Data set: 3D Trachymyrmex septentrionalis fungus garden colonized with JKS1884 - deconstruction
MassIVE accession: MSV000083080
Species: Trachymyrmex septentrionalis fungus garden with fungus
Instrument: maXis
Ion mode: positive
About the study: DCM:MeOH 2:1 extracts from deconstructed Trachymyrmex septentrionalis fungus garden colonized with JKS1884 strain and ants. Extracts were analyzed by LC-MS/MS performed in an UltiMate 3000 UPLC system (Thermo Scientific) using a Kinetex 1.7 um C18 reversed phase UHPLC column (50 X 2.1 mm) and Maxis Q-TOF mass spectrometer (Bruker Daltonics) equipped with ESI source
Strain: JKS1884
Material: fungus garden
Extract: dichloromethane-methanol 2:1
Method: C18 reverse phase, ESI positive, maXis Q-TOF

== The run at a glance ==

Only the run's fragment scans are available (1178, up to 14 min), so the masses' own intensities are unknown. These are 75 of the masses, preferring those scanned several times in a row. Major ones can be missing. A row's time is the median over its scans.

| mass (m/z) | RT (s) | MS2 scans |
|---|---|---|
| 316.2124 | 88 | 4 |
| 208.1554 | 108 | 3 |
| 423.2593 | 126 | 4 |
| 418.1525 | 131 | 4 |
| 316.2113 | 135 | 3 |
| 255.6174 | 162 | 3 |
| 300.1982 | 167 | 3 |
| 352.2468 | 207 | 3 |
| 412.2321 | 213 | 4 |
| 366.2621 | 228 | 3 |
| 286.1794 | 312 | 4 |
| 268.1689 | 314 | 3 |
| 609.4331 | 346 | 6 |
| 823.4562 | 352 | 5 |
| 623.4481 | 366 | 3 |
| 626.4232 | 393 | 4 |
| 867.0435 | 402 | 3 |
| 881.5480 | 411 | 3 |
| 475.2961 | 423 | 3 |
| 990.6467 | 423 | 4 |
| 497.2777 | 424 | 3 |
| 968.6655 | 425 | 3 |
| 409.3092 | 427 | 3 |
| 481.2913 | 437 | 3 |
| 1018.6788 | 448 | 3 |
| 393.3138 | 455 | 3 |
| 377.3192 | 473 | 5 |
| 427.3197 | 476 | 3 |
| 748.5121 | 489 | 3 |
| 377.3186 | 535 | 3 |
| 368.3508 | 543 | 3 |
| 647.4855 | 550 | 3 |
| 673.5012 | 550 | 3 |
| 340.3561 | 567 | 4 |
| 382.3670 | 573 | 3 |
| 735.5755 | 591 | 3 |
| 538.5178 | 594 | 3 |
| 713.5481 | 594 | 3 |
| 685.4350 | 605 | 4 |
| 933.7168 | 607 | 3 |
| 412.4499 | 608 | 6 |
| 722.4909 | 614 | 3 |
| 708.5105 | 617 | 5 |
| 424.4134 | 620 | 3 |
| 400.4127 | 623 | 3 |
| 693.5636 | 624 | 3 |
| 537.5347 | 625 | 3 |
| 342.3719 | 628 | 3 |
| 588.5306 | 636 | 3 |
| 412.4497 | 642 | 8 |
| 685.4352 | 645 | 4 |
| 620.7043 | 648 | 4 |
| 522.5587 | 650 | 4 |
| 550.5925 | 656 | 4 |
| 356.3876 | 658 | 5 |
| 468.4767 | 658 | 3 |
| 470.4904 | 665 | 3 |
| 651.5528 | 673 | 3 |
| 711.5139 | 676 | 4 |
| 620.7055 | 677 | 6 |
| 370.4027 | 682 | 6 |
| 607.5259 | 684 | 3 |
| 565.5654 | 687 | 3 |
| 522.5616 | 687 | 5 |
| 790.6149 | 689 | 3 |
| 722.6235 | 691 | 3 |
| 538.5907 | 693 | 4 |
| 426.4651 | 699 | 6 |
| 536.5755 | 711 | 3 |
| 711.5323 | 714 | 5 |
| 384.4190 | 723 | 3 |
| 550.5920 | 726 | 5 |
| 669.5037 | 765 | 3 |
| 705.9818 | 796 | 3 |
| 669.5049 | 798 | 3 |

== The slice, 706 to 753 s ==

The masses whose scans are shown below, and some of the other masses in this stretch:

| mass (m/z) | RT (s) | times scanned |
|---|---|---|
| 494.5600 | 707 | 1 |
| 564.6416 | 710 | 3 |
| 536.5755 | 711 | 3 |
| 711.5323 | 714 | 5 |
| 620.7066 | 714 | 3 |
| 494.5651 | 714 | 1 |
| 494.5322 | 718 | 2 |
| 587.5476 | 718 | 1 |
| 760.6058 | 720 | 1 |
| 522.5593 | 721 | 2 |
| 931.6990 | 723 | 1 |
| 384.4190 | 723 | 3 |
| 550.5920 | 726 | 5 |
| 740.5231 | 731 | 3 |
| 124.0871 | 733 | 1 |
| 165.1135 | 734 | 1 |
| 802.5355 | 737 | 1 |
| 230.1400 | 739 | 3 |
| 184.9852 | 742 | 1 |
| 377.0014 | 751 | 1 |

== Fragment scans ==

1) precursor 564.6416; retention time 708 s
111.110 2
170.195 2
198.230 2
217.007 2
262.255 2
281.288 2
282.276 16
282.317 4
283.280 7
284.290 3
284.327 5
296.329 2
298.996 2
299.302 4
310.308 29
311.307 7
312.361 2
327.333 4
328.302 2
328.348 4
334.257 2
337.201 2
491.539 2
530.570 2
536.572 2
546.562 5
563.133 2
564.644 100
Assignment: The ion is C39H82N+. A better scan would help confirm this.

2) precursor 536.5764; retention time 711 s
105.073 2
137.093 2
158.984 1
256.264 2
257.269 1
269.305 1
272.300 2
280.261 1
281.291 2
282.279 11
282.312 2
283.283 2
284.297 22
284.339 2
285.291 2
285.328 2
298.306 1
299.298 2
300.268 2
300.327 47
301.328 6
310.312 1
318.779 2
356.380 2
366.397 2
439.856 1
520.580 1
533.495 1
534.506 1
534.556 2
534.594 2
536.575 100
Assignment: Tentative composition C36H74NO+. (p = 0.80).
Annotated peaks: 536.575: precursor; 300.327: C19H42NO+; 282.279: C18H36NO+; 256.264: C16H34NO+

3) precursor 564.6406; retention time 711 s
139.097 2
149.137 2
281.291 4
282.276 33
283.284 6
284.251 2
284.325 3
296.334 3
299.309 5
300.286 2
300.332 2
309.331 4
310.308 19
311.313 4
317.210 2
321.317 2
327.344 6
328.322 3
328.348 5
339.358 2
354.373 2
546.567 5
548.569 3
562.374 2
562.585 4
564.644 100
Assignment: The ion is C39H82N+. A better scan would help confirm this.

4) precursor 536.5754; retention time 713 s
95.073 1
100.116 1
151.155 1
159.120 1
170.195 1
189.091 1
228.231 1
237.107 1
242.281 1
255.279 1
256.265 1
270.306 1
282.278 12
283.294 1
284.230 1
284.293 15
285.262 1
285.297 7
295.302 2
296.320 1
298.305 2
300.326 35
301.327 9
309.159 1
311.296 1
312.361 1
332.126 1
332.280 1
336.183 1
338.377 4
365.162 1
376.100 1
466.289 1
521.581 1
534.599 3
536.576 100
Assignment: Likely formula C36H73NO ([M+H]+, ion C36H74NO+). (p = 0.71).
Annotated peaks: 536.576: precursor; 338.377: C23H48N+ (loss of C13H26O); 300.326: C19H42NO+; 284.293: C18H38NO+; 282.278: C18H36NO+; 228.231: C14H30NO+
Chance of each structure for C36H73NO [M+H]+: N-octadecyloctadecanamide, CCCCCCCCCCCCCCCCCCNC(=O)CCCCCCCCCCCCCCCCC (0.21); 16-methyl-N-(16-methylheptadecyl)heptadecanamide, CC(C)CCCCCCCCCCCCCCCNC(=O)CCCCCCCCCCCCCCC(C)C (0.04); something else (0.75)

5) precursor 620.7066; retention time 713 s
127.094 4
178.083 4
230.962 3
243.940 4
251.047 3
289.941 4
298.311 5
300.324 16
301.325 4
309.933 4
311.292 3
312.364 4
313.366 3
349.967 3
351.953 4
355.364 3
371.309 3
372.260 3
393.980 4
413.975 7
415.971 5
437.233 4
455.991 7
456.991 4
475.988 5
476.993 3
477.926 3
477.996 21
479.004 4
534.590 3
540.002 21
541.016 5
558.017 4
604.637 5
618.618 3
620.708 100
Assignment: Reads as inorganic or metal-containing ion. A better scan would help confirm this. (p = 0.76)

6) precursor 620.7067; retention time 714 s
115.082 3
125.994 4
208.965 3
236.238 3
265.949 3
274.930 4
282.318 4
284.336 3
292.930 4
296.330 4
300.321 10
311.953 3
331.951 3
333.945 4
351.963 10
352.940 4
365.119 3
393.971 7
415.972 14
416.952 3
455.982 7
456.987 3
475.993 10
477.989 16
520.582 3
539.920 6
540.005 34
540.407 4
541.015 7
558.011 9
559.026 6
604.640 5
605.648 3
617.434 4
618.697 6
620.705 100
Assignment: Reads as inorganic or metal-containing ion. A better scan would help confirm this. (p = 0.74)

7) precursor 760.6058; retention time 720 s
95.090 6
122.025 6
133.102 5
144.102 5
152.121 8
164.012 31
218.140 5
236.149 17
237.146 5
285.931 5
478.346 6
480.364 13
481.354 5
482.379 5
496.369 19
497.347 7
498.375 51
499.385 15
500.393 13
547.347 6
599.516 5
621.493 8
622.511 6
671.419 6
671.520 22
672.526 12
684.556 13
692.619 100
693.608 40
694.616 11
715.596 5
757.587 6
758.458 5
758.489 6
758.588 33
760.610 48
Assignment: Lipid: DGTS 36:4 (C46H81NO7, [M+H]+).
Annotated peaks: 760.610: precursor; 684.556: C43H74NO5+ (loss of C3H8O2); 599.516: C43H67O+; 500.393: C28H54NO6+; 497.347: C28H49O7+; 481.354: C28H49O6+; 236.149: C10H22NO5+; 144.102: C7H14NO2+

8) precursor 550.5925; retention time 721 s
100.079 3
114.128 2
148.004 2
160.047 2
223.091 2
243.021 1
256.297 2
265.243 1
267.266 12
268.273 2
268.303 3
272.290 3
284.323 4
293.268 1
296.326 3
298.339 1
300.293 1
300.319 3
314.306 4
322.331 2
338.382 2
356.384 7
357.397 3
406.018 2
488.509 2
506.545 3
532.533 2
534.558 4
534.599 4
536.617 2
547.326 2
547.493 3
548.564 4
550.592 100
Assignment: Tentative composition C37H76NO+. A better scan would help confirm this.

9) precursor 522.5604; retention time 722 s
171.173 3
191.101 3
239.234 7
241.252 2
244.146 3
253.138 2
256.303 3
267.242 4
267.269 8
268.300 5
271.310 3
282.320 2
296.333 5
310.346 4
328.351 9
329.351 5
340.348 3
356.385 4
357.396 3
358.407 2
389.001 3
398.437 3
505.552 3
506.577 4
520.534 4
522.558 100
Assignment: Tentative composition C35H72NO+. A better scan would help confirm this.

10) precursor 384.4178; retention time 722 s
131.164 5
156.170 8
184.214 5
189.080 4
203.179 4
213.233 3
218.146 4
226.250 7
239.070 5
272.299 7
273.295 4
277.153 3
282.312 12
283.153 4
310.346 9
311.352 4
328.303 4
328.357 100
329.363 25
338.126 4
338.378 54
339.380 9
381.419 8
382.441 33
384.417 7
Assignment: Tentative composition C25H54NO+. A better scan would help confirm this. (p = 0.88).
Annotated peaks: 384.417: precursor; 338.378: C23H48N+ (loss of C2H6O); 328.357: C21H46NO+ (loss of C4H8); 310.346: C21H44N+ (loss of C4H10O)

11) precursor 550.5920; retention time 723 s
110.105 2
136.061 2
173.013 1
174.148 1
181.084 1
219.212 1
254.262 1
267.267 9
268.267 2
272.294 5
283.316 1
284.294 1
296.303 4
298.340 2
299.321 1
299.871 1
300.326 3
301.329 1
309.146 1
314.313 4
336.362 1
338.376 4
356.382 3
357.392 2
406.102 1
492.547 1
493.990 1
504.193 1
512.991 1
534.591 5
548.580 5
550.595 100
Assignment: Tentative composition C37H76NO+. A better scan would help confirm this.

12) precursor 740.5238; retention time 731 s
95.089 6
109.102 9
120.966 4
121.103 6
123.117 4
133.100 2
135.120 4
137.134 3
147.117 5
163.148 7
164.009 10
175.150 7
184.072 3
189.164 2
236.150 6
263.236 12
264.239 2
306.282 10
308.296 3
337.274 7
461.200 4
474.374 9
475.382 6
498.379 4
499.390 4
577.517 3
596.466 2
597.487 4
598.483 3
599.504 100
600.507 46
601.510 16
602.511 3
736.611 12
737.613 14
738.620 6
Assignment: [M+H]+ of PE 36:4, C41H74NO8P (rule-based lipid annotation).
Annotated peaks: 599.504: C39H67O4+ (loss of C2H8NO4P); 337.274: C21H37O3+; 263.236: C18H31O+; 236.150: C10H22NO5+; 163.148: C12H19+; 147.117: C11H15+; 123.117: C9H15+; 109.102: C8H13+

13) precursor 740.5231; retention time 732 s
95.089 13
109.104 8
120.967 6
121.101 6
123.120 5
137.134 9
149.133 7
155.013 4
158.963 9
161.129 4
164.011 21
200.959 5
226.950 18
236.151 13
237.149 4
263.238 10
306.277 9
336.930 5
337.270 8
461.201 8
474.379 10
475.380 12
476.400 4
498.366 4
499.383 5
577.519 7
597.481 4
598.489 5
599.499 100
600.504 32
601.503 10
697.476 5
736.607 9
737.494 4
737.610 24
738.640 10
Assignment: Lipid: PE 36:4 (C41H74NO8P, [M+H]+).
Annotated peaks: 697.476: C39H70O8P+ (loss of C2H5N); 577.519: C37H69O4+ (loss of C4H6NO4P); 475.380: C30H51O4+; 263.238: C18H31O+; 236.151: C10H22NO5+; 164.011: C4H7NO4P+; 149.133: C11H17+; 121.101: C9H13+

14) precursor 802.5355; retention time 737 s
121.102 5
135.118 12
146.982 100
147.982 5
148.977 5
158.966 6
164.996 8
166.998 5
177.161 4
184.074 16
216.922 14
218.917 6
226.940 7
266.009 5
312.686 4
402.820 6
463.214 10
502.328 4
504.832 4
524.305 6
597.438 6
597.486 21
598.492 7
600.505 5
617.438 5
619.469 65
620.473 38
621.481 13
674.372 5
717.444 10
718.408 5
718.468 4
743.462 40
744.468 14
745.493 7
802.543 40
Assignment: Lipid PC 36:5 (C44H78NO8P, [M+Na]+); chains and positions are not fixed. (p = 0.93).
Annotated peaks: 802.543: precursor; 743.462: C41H69NaO8P+ (loss of C3H9N); 717.444: C39H67NaO8P+ (loss of C5H11N); 146.982: C2H5NaO4P+; 121.102: C9H13+

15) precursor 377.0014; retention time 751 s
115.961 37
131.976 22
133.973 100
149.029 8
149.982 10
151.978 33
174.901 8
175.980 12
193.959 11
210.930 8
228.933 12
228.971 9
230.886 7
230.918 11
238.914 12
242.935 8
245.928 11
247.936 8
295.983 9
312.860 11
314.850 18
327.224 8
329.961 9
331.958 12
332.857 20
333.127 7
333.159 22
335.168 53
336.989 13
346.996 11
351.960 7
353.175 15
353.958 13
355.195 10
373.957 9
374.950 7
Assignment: Reads as inorganic or metal-containing ion. (p = 0.65)

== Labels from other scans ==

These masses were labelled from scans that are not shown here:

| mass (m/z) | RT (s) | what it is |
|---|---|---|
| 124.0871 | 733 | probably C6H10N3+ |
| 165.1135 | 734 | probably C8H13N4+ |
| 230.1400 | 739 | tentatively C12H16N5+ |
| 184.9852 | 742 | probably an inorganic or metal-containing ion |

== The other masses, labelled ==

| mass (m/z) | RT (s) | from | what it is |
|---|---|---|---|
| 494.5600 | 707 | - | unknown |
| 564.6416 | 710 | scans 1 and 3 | probably C39H82N+ |
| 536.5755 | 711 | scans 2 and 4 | probably C36H73NO [M+H]+ |
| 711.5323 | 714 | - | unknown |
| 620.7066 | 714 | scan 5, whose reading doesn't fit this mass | unknown |
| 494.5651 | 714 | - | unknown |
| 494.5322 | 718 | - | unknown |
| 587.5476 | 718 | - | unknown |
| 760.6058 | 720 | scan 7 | DGTS 36:4, C46H81NO7 [M+H]+ |
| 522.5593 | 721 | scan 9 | tentatively C35H72NO+ |
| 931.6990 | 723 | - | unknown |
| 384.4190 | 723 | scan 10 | tentatively C25H54NO+ |
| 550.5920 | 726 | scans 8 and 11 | tentatively C37H76NO+ |
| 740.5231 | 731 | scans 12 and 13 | PE 36:4, C41H74NO8P [M+H]+ |
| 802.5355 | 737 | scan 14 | PC 36:5, C44H78NO8P [M+Na]+ |
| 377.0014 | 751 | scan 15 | probably an inorganic or metal-containing ion |